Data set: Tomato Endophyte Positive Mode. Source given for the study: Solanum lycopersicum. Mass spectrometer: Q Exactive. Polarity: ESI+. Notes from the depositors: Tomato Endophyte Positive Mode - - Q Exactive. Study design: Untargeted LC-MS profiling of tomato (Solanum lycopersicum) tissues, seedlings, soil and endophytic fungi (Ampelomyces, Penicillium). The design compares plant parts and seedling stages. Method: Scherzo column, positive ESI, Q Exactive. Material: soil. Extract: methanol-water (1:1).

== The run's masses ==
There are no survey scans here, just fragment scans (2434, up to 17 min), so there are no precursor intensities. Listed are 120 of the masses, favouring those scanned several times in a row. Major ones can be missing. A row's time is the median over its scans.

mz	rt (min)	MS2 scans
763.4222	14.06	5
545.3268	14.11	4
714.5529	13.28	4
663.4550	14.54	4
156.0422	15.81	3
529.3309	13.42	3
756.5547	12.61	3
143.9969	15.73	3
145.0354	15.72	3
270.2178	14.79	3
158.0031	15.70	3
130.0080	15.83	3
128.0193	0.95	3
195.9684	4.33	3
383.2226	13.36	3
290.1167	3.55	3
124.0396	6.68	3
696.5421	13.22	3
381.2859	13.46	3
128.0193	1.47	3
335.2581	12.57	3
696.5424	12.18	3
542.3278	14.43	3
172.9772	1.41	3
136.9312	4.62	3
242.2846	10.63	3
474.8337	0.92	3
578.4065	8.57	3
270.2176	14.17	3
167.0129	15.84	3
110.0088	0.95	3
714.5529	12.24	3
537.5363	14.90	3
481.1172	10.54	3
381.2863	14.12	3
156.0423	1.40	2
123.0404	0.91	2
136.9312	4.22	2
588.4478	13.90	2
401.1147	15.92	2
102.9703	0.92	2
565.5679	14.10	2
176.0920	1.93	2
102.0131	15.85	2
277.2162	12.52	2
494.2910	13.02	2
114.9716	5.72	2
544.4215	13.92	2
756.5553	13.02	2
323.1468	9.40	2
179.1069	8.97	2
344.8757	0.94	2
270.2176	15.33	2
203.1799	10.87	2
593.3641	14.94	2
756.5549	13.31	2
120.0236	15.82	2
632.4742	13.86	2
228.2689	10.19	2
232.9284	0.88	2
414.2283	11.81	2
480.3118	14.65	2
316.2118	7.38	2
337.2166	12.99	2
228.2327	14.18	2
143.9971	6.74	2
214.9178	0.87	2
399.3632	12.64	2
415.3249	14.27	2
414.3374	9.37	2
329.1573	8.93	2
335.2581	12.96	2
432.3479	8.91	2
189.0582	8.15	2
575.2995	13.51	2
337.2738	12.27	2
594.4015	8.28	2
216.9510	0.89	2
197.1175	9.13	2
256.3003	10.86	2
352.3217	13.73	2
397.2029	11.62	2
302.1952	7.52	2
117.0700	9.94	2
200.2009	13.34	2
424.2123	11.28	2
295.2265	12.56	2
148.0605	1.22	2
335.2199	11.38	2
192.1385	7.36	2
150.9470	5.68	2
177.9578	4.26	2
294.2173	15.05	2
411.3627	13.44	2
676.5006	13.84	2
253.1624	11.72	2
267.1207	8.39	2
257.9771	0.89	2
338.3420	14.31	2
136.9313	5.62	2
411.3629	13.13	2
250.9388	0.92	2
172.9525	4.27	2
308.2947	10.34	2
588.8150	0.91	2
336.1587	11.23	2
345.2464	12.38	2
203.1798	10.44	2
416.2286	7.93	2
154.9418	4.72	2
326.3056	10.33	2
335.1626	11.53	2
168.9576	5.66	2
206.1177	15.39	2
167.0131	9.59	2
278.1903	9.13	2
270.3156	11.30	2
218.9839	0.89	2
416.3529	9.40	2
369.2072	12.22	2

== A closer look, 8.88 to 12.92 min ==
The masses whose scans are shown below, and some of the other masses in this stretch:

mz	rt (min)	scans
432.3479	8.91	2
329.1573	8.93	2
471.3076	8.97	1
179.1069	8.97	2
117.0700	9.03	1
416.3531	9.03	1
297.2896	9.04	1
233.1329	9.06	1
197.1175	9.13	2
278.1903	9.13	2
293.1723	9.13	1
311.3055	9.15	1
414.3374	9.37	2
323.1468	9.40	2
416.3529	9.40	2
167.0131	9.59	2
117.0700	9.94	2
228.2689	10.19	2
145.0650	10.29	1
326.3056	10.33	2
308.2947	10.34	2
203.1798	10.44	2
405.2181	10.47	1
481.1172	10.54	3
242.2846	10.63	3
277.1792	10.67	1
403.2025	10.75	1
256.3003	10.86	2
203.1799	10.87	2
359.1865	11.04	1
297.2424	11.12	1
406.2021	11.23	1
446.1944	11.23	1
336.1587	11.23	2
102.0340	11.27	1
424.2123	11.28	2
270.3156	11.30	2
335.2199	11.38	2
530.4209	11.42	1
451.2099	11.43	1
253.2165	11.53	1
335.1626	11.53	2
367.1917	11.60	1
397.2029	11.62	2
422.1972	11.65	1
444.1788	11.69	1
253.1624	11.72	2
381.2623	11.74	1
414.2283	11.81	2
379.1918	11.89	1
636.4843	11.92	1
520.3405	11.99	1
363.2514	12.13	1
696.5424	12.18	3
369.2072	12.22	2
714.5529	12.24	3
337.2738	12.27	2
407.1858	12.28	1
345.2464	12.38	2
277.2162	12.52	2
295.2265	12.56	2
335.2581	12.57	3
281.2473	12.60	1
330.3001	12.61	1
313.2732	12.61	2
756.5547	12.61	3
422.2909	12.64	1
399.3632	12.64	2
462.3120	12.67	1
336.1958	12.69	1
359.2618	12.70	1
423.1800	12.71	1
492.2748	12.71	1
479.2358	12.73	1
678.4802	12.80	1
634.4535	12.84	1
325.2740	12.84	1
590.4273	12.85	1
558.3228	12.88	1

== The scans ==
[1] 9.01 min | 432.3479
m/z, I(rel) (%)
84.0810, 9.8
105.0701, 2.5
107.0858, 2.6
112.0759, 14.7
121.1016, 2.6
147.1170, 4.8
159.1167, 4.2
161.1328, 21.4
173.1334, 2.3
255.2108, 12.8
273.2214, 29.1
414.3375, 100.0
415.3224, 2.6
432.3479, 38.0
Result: C27H46NO3+; most likely C27H45NO3 as [M+H]+. No structure assigned. (p = 0.98).
Peak formulas, by exact mass: m/z 84.0810 C5H10N+; m/z 112.0759 C6H10NO+; m/z 147.1170 C11H15+; m/z 159.1167 C12H15+; m/z 161.1328 C12H17+; m/z 255.2108 C19H27+; m/z 273.2214 C19H29O+; m/z 414.3375 C27H44NO2+; m/z 432.3479 precursor
Possible structures for C27H45NO3 [M+H]+ (probability): 0.10 CC1CNC2(OC3CC4C5CCC6CC(O)CCC6(C)C5CCC4(C)C3C2C)C(O)C1; 0.90 none of these

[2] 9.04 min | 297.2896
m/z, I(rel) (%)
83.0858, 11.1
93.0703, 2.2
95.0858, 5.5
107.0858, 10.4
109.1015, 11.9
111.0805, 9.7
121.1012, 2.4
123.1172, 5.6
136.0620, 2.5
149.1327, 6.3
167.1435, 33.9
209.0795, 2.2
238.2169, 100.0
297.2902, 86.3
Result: The ion is C18H37N2O+. (p = 1.00).
Peak formulas, by exact mass: m/z 83.0858 C6H11+; m/z 95.0858 C7H11+; m/z 107.0858 C8H11+; m/z 109.1015 C8H13+; m/z 111.0805 C7H11O+; m/z 123.1172 C9H15+; m/z 149.1327 C11H17+; m/z 167.1435 C11H19O+; m/z 238.2169 C15H28NO+; m/z 297.2902 precursor

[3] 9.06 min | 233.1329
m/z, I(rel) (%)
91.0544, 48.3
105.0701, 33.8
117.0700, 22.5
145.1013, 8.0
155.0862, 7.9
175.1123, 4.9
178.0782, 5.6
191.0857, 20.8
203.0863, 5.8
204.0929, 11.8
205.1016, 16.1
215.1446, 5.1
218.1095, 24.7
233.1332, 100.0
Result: The ion is C18H17+. (p = 1.00).
Peak formulas, by exact mass: m/z 91.0544 C7H7+; m/z 105.0701 C8H9+; m/z 117.0700 C9H9+; m/z 145.1013 C11H13+; m/z 155.0862 C12H11+; m/z 178.0782 C14H10+•; m/z 191.0857 C15H11+; m/z 203.0863 C16H11+; m/z 204.0929 C16H12+•; m/z 205.1016 C16H13+; m/z 218.1095 C17H14+•; m/z 233.1332 precursor

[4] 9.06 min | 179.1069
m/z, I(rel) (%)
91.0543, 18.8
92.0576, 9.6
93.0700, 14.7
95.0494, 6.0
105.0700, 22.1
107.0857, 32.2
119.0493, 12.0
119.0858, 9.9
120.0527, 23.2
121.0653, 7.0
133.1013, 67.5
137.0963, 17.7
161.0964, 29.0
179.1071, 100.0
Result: The ion is C11H15O2+. (p = 1.00).
Peak formulas, by exact mass: m/z 91.0543 C7H7+; m/z 93.0700 C7H9+; m/z 95.0494 C6H7O+; m/z 105.0700 C8H9+; m/z 107.0857 C8H11+; m/z 119.0493 C8H7O+; m/z 119.0858 C9H11+; m/z 121.0653 C8H9O+; m/z 133.1013 C10H13+; m/z 137.0963 C9H13O+; m/z 161.0964 C11H13O+; m/z 179.1071 precursor

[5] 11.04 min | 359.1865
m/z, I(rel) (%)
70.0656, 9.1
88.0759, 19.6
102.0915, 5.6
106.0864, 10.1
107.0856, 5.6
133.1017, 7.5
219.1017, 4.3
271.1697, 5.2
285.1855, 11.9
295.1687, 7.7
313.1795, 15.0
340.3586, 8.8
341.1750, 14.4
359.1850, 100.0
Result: Neutral losses: H2O to 341.1750, C2H2O3 to 285.1855. Fragments with one fitting formula: 133.1017 C10H13+, 107.0856 C8H11+, 106.0864 C4H12NO2+, 88.0759 C4H10NO+, 70.0656 C4H8N+. Often a marker: 70.0656 (proline immonium); isomers are possible.

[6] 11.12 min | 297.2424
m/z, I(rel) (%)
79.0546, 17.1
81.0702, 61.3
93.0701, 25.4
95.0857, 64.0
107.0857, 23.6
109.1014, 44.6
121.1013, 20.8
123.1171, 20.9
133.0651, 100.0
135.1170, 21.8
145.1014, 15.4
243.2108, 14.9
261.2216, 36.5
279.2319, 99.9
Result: The ion is C18H33O3+. A better scan would help confirm this. (p = 0.96).
Peak formulas, by exact mass: m/z 79.0546 C6H7+; m/z 81.0702 C6H9+; m/z 93.0701 C7H9+; m/z 95.0857 C7H11+; m/z 107.0857 C8H11+; m/z 109.1014 C8H13+; m/z 121.1013 C9H13+; m/z 123.1171 C9H15+; m/z 133.0651 C9H9O+; m/z 135.1170 C10H15+; m/z 145.1014 C11H13+; m/z 243.2108 C18H27+; m/z 261.2216 C18H29O+; m/z 279.2319 C18H31O2+

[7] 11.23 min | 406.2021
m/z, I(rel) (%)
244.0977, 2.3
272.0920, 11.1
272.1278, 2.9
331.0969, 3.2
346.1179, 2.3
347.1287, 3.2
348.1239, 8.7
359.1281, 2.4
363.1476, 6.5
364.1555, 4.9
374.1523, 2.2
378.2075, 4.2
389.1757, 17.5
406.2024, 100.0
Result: Neutral losses: NH3 to 389.1757, CO to 378.2075, C3H6 to 364.1555, C3H9N to 347.1287. Ranked ion formulas (unconfirmed): C25H28NO4+, score 0.83; C17H32N3O6S+, score 0.15. Under C25H28NO4+: assigned ions: 389.1757 C25H25O4+, 378.2075 C24H28NO3+, 364.1555 C22H22NO4+, 348.1239 C21H18NO4+, 347.1287 C22H19O4+, 272.1278 C16H18NO3+, 272.0920 C15H14NO4+, 244.0977 C14H14NO3+.

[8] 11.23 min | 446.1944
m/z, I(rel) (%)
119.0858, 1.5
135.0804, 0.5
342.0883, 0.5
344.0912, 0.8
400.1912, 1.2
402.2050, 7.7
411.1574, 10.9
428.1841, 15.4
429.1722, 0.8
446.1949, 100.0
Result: Neutral losses: H2O to 428.1841, H2O + NH3 to 411.1574, CO2 to 402.2050. Fragments with one fitting formula: 119.0858 C9H11+. Ranked ion formulas (unconfirmed): C20H33NO8P+, score 0.42; C21H33ClNO7+, score 0.29; C25H29NNaO5+, score 0.17.

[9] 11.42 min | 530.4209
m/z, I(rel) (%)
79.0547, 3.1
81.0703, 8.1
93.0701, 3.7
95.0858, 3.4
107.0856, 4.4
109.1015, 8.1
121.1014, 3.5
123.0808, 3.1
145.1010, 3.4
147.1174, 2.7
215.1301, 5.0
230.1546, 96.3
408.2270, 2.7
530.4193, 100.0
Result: Best ion formula, uncertain: C33H56NO4+. (p = 0.74).
Peak formulas, by exact mass: m/z 81.0703 C6H9+; m/z 107.0856 C8H11+; m/z 109.1015 C8H13+; m/z 230.1546 C15H20NO+; m/z 530.4193 precursor

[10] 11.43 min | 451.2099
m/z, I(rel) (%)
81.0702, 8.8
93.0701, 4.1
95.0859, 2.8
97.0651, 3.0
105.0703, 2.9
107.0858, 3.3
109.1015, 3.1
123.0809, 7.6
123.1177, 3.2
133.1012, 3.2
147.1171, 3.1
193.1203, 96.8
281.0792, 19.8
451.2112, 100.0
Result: Best ion formula, uncertain: C25H32NaO6+. (p = 0.89).
Peak formulas, by exact mass: m/z 81.0702 C6H9+; m/z 93.0701 C7H9+; m/z 123.0809 C8H11O+; m/z 193.1203 C10H18NaO2+; m/z 281.0792 C15H14NaO4+; m/z 451.2112 precursor

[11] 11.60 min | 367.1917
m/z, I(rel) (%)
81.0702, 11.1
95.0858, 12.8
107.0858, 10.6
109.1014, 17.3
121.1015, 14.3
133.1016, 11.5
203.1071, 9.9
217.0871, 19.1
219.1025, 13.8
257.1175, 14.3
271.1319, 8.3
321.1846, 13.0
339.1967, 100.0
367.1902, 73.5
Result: Best ion formula, uncertain: C23H27O4+. Another ion of the same compound would help confirm this. (p = 0.67).
Peak formulas, by exact mass: m/z 81.0702 C6H9+; m/z 95.0858 C7H11+; m/z 107.0858 C8H11+; m/z 109.1014 C8H13+; m/z 121.1015 C9H13+; m/z 133.1016 C10H13+; m/z 203.1071 C13H15O2+; m/z 217.0871 C13H13O3+; m/z 219.1025 C13H15O3+; m/z 257.1175 C16H17O3+; m/z 271.1319 C17H19O3+; m/z 321.1846 C22H25O2+; m/z 339.1967 C22H27O3+; m/z 367.1902 precursor

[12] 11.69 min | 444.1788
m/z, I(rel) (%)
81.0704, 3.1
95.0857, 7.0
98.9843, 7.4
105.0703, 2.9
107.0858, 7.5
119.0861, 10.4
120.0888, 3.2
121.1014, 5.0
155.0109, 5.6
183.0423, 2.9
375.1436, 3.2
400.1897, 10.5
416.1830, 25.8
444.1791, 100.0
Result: Best ion formula, uncertain: C25H27NNaO5+. Another ion of the same compound would help confirm this. (p = 0.88).
Peak formulas, by exact mass: m/z 81.0704 C6H9+; m/z 95.0857 C7H11+; m/z 105.0703 C8H9+; m/z 107.0858 C8H11+; m/z 119.0861 C9H11+; m/z 121.1014 C9H13+; m/z 183.0423 C10H8NaO2+; m/z 375.1436 C21H22NNaO4+•; m/z 400.1897 C24H27NNaO3+; m/z 416.1830 C24H27NNaO4+; m/z 444.1791 precursor

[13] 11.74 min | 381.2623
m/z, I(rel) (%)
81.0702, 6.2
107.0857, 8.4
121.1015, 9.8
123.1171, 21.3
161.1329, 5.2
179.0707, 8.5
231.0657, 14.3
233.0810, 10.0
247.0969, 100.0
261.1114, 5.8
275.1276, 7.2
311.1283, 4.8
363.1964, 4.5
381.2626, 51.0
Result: Best ion formula, uncertain: C20H38NaO5+. Another ion of the same compound would help confirm this.

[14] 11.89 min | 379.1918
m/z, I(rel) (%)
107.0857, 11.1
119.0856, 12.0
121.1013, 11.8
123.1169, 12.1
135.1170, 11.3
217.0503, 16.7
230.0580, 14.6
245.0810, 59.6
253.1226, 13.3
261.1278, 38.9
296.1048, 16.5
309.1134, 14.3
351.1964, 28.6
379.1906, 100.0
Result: Neutral losses: CO to 351.1964. Ranked ion formulas (unconfirmed): C24H27O4+, score 0.71. Under C24H27O4+: peaks explained: 351.1964 C23H27O3+, 309.1134 C19H17O4+, 261.1278 C19H17O+, 253.1226 C17H17O2+, 245.0810 C14H13O4+, 217.0503 C12H9O4+, 135.1170 C10H15+, 123.1169 C9H15+, 121.1013 C9H13+, 119.0856 C9H11+, 107.0857 C8H11+.

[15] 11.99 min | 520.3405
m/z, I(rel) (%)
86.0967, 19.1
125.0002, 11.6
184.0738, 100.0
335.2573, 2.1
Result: Likely the lipid LPC 18:2 (C26H50NO7P, [M+H]+). (p = 0.83).
Peak formulas, by exact mass: m/z 86.0967 C5H12N+; m/z 125.0002 C2H6O4P+; m/z 184.0738 C5H15NO4P+

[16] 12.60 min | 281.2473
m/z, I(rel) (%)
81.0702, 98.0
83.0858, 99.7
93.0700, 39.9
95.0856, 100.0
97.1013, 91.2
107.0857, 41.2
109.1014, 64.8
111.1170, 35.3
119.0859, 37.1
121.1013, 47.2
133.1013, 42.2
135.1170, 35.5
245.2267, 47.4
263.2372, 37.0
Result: The ion is C18H33O2+. (p = 1.00). Likely class: Fatty Acyls.
Peak formulas, by exact mass: m/z 81.0702 C6H9+; m/z 83.0858 C6H11+; m/z 93.0700 C7H9+; m/z 95.0856 C7H11+; m/z 97.1013 C7H13+; m/z 107.0857 C8H11+; m/z 109.1014 C8H13+; m/z 111.1170 C8H15+; m/z 119.0859 C9H11+; m/z 121.1013 C9H13+; m/z 133.1013 C10H13+; m/z 135.1170 C10H15+; m/z 245.2267 C18H29+; m/z 263.2372 C18H31O+

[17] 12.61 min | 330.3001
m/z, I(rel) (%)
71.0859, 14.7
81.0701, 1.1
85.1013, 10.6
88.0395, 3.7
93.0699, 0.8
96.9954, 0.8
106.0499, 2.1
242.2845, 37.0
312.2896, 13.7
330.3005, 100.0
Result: [M+H]+ of C19H39NO3; a weak lead is N-hexadecyl-2,3-dihydroxypropanamide, CCCCCCCCCCCCCCCCNC(=O)C(O)CO or something close to it. (p = 0.68).
Peak formulas, by exact mass: m/z 71.0859 C5H11+; m/z 85.1013 C6H13+; m/z 88.0395 C3H6NO2+; m/z 106.0499 C3H8NO3+; m/z 242.2845 C16H36N+; m/z 312.2896 C19H38NO2+; m/z 330.3005 precursor

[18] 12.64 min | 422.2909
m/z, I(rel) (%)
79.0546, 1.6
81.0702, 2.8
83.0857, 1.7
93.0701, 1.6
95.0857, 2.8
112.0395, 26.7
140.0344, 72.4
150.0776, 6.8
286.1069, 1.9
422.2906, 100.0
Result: C24H40NO5+; most likely C24H39NO5 as [M+H]+. No structure assigned. (p = 0.86).
Peak formulas, by exact mass: m/z 112.0395 C5H6NO2+; m/z 140.0344 C6H6NO3+; m/z 422.2906 precursor

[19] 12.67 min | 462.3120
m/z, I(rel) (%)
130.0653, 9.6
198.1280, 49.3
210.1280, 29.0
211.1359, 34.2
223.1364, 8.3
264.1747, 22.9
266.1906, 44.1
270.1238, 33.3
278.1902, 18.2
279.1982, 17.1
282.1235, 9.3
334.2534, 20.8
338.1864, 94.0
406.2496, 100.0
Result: Neutral formula C29H39N3O2 ([M+H]+); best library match echinulin, SMILES C=CC(C)(C)c1[nH]c2c(CC=C(C)C)cc(CC=C(C)C)cc2c1CC1NC(=O)C(C)NC1=O.
Peak formulas, by exact mass: m/z 130.0653 C9H8N+ indolylmethyl (quinolinium); m/z 198.1280 C14H16N+; m/z 210.1280 C15H16N+; m/z 211.1359 C15H17N+•; m/z 264.1747 C19H22N+; m/z 266.1906 C19H24N+; m/z 270.1238 C15H16N3O2+; m/z 278.1902 C20H24N+; m/z 279.1982 C20H25N+•; m/z 282.1235 C16H16N3O2+; m/z 334.2534 C24H32N+; m/z 338.1864 C20H24N3O2+; m/z 406.2496 C25H32N3O2+

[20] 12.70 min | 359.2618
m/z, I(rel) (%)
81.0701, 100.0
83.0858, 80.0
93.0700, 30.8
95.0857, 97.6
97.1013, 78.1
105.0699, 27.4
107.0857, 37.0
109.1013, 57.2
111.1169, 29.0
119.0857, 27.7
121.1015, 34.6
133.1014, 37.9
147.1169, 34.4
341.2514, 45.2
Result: Neutral losses: H2O to 341.2514. Ranked ion formulas (unconfirmed): C20H39O3S+, score 0.71. Under C20H39O3S+: peaks explained: 341.2514 C20H37O2S+, 147.1169 C11H15+, 133.1014 C10H13+, 121.1015 C9H13+, 119.0857 C9H11+, 111.1169 C8H15+, 109.1013 C8H13+, 107.0857 C8H11+, 105.0699 C8H9+, 97.1013 C7H13+, 95.0857 C7H11+, 93.0700 C7H9+, 83.0858 C6H11+, 81.0701 C6H9+.

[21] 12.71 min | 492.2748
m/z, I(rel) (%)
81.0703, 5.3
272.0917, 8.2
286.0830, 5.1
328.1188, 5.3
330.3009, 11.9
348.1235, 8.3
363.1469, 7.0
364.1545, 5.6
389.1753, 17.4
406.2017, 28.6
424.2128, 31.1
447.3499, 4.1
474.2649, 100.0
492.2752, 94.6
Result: Best ion formula, uncertain: C30H38NO5+. (p = 0.53).
Peak formulas, by exact mass: m/z 81.0703 C6H9+; m/z 272.0917 C15H14NO4+; m/z 328.1188 C18H18NO5+; m/z 348.1235 C21H18NO4+; m/z 364.1545 C22H22NO4+; m/z 389.1753 C25H25O4+; m/z 406.2017 C25H28NO4+; m/z 424.2128 C25H30NO5+; m/z 474.2649 C30H36NO4+; m/z 492.2752 precursor

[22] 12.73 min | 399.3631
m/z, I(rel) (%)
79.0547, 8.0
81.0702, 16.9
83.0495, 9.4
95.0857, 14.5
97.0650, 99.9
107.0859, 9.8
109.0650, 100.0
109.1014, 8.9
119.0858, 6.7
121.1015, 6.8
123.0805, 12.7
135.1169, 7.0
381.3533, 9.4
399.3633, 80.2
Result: [M+H]+ of C28H46O; best candidate, uncertain: campest-4-en-3-one, CC(C)C(C)CCC(C)C1CCC2C3CCC4=CC(=O)CCC4(C)C3CCC12C. (p = 0.70). Likely class: Steroids and steroid derivatives.
Peak formulas, by exact mass: m/z 79.0547 C6H7+; m/z 81.0702 C6H9+; m/z 83.0495 C5H7O+; m/z 95.0857 C7H11+; m/z 97.0650 C6H9O+; m/z 107.0859 C8H11+; m/z 109.0650 C7H9O+; m/z 109.1014 C8H13+; m/z 119.0858 C9H11+; m/z 121.1015 C9H13+; m/z 123.0805 C8H11O+; m/z 135.1169 C10H15+; m/z 381.3533 C28H45+; m/z 399.3633 precursor
Possible structures for C28H46O [M+H]+ (probability): 0.70 campest-4-en-3-one, CC(C)C(C)CCC(C)C1CCC2C3CCC4=CC(=O)CCC4(C)C3CCC12C; 0.03 CCC(C)CCCC(C)C1CCC2C3CCC4=CC(=O)CCC4(C)C3CCC12C; 0.27 none of these

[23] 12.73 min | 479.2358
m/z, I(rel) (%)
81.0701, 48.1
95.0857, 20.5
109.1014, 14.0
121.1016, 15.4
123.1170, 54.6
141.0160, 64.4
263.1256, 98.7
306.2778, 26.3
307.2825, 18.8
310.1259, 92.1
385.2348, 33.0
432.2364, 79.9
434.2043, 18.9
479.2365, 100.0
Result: C22H36N2NaO8+; most likely C22H36N2O8 as [M+Na]+. No structure assigned. (p = 0.88).
Peak formulas, by exact mass: m/z 81.0701 C6H9+; m/z 95.0857 C7H11+; m/z 109.1014 C8H13+; m/z 121.1016 C9H13+; m/z 123.1170 C9H15+; m/z 141.0160 C4H6NaO4+; m/z 310.1259 C13H21NNaO6+; m/z 385.2348 C19H33N2O6+; m/z 434.2043 C20H31N2NaO7+•; m/z 479.2365 precursor

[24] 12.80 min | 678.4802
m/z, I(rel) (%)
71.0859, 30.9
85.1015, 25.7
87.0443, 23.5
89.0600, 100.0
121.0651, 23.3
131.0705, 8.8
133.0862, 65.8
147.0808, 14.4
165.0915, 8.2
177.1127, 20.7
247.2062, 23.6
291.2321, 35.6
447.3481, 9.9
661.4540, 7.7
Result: [M+NH4]+ of C35H64O11; a weak lead is CCCCCCCCCc1ccc(OCCOCCOCCOCCOCCOCCOCCOCCOCCOCCO)cc1 or something close to it. (p = 0.52).
Peak formulas, by exact mass: m/z 71.0859 C5H11+; m/z 85.1015 C6H13+; m/z 87.0443 C4H7O2+; m/z 89.0600 C4H9O2+; m/z 121.0651 C8H9O+; m/z 131.0705 C6H11O3+; m/z 133.0862 C6H13O3+; m/z 147.0808 C10H11O+; m/z 165.0915 C10H13O2+; m/z 177.1127 C8H17O4+; m/z 247.2062 C17H27O+; m/z 291.2321 C19H31O2+; m/z 661.4540 C35H65O11+
Possible structures for C35H64O11 [M+NH4]+ (probability): 0.18 CCCCCCCCCc1ccc(OCCOCCOCCOCCOCCOCCOCCOCCOCCOCCO)cc1; 0.14 CCCCCCC(C)(C)c1ccc(OCCOCCOCCOCCOCCOCCOCCOCCOCCOCCO)cc1; 0.06 CC(C)CC(C)CC(C)c1ccc(OCCOCCOCCOCCOCCOCCOCCOCCOCCOCCO)cc1; 0.62 none of these

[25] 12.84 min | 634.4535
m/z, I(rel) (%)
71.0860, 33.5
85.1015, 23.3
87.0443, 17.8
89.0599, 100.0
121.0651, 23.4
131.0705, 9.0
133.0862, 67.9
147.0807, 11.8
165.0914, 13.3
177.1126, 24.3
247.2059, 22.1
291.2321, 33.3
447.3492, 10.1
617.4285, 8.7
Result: Nonoxynol-9, C33H60O10, [M+NH4]+, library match (level 2). SMILES CCCCCCCCCc1ccc(OCCOCCOCCOCCOCCOCCOCCOCCOCCO)cc1.
Peak formulas, by exact mass: m/z 71.0860 C5H11+; m/z 85.1015 C6H13+; m/z 87.0443 C4H7O2+; m/z 89.0599 C4H9O2+; m/z 121.0651 C8H9O+; m/z 131.0705 C6H11O3+; m/z 133.0862 C6H13O3+; m/z 147.0807 C10H11O+; m/z 165.0914 C10H13O2+; m/z 177.1126 C8H17O4+; m/z 247.2059 C17H27O+; m/z 291.2321 C19H31O2+; m/z 617.4285 C33H61O10+

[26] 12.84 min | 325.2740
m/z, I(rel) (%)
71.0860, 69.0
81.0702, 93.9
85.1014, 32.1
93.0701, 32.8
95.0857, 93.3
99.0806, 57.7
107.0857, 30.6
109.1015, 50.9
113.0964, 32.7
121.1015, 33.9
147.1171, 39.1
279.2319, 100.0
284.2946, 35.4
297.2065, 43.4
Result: C20H37O3+; most likely C20H36O3 as [M+H]+. No structure assigned. (p = 0.84). Likely class: Fatty Acyls.
Peak formulas, by exact mass: m/z 71.0860 C5H11+; m/z 81.0702 C6H9+; m/z 85.1014 C6H13+; m/z 93.0701 C7H9+; m/z 95.0857 C7H11+; m/z 99.0806 C6H11O+; m/z 107.0857 C8H11+; m/z 109.1015 C8H13+; m/z 113.0964 C7H13O+; m/z 121.1015 C9H13+; m/z 147.1171 C11H15+; m/z 279.2319 C18H31O2+

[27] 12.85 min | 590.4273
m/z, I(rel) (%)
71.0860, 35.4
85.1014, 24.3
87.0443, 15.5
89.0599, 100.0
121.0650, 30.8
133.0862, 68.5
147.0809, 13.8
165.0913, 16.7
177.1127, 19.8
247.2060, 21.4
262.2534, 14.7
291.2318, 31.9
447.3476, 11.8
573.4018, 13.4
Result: [M+NH4]+ of C31H56O9; a weak lead is CCCCCCCCCc1ccc(OCCOCCOCCOCCOCCOCCOCCOCCO)cc1 or something close to it. (p = 0.52). Likely class: Phenol ethers.
Peak formulas, by exact mass: m/z 71.0860 C5H11+; m/z 85.1014 C6H13+; m/z 87.0443 C4H7O2+; m/z 121.0650 C8H9O+; m/z 147.0809 C10H11O+; m/z 165.0913 C10H13O2+; m/z 247.2060 C17H27O+; m/z 262.2534 C18H32N+; m/z 291.2318 C19H31O2+; m/z 447.3476 C28H47O4+; m/z 573.4018 C31H57O9+
Possible structures for C31H56O9 [M+NH4]+ (probability): 0.30 CCCCCCCCCc1ccc(OCCOCCOCCOCCOCCOCCOCCOCCO)cc1; 0.20 CCCCCCC(C)(C)c1ccc(OCCOCCOCCOCCOCCOCCOCCOCCO)cc1; 0.50 none of these

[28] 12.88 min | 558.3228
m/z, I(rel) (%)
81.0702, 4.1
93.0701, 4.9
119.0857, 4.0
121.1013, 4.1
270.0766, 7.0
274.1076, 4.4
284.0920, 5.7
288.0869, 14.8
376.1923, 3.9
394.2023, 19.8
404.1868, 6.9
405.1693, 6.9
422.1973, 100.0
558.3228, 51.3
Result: Ranked ion formulas (unconfirmed): C35H44NO5+, score 0.56. Under C35H44NO5+: assigned product ions: 422.1973 C25H28NO5+, 405.1693 C25H25O5+, 404.1868 C25H26NO4+, 394.2023 C24H28NO4+, 288.0869 C15H14NO5+, 284.0920 C16H14NO4+, 274.1076 C15H16NO4+, 270.0766 C15H12NO4+, 121.1013 C9H13+, 119.0857 C9H11+, 93.0701 C7H9+, 81.0702 C6H9+.

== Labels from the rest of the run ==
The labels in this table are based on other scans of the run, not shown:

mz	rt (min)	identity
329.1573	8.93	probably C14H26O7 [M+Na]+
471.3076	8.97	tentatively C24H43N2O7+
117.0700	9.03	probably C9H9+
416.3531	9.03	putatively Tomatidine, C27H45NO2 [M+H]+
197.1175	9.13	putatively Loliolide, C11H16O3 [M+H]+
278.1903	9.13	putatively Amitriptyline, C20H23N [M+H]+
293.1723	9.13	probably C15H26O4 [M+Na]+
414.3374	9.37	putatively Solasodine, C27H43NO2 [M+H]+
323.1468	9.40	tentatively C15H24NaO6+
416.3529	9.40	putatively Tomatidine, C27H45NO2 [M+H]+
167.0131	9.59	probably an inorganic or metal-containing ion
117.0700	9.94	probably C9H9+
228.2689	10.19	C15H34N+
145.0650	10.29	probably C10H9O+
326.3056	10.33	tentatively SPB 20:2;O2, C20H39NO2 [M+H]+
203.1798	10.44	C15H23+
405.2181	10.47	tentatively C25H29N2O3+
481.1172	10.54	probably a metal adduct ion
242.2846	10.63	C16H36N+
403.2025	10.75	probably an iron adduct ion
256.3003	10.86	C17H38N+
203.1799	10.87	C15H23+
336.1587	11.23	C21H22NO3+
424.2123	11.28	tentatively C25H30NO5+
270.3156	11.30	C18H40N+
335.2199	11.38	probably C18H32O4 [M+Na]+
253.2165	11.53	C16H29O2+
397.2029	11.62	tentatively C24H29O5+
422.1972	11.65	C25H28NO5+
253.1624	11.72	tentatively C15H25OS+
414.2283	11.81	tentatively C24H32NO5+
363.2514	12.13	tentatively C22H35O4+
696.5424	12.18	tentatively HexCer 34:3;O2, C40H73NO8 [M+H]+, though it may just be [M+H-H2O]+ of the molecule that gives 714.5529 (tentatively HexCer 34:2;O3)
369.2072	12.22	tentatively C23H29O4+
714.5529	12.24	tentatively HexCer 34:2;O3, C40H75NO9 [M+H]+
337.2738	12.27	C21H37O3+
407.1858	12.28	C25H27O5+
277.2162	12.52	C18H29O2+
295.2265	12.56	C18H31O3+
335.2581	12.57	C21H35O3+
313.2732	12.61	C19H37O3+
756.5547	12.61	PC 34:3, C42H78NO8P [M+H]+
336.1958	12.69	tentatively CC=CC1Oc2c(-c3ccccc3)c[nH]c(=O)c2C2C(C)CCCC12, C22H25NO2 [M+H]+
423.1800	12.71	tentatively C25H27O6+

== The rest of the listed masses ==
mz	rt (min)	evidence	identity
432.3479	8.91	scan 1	probably C27H45NO3 [M+H]+
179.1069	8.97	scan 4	C11H15O2+
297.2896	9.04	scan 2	C18H37N2O+
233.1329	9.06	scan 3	C18H17+
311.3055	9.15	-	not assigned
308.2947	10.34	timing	probably [M+H-H2O]+ of the molecule that gives 326.3056 (tentatively SPB 20:2;O2)
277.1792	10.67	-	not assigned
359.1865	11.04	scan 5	not assigned
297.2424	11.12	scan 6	probably C18H33O3+
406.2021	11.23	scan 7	not assigned
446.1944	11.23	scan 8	not assigned
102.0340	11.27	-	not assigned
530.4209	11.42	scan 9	tentatively C33H56NO4+
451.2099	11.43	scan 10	tentatively C25H32NaO6+
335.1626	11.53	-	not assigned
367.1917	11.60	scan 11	tentatively C23H27O4+
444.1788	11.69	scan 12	tentatively C25H27NNaO5+
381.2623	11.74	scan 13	tentatively C20H38NaO5+
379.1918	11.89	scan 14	not assigned
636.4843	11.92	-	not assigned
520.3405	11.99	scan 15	likely LPC 18:2, C26H50NO7P [M+H]+
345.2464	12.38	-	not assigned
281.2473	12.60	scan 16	C18H33O2+
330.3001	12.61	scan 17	tentatively N-hexadecyl-2,3-dihydroxypropanamide or an isomer, C19H39NO3 [M+H]+
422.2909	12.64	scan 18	probably C24H39NO5 [M+H]+
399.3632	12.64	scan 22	tentatively campest-4-en-3-one, C28H46O [M+H]+
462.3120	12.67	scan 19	putatively echinulin, C29H39N3O2 [M+H]+
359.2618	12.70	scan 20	not assigned
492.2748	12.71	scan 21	tentatively C30H38NO5+
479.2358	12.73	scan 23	probably C22H36N2O8 [M+Na]+
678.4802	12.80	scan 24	tentatively CCCCCCCCCc1ccc(OCCOCCOCCOCCOCCOCCOCCOCCOCCOCCO)cc1 or an isomer, C35H64O11 [M+NH4]+, usually a lab contaminant
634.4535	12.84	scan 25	putatively Nonoxynol-9, C33H60O10 [M+NH4]+, usually a lab contaminant
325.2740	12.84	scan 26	probably C20H36O3 [M+H]+
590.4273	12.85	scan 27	tentatively CCCCCCCCCc1ccc(OCCOCCOCCOCCOCCOCCOCCOCCO)cc1 or an isomer, C31H56O9 [M+NH4]+, usually a lab contaminant
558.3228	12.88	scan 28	not assigned

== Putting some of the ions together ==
- At 10.33 min, 2 masses probably come from one molecule, tentatively SPB 20:2;O2 (C20H39NO2): 326.3056 [M+H]+ and 308.2947 [M+H-H2O]+.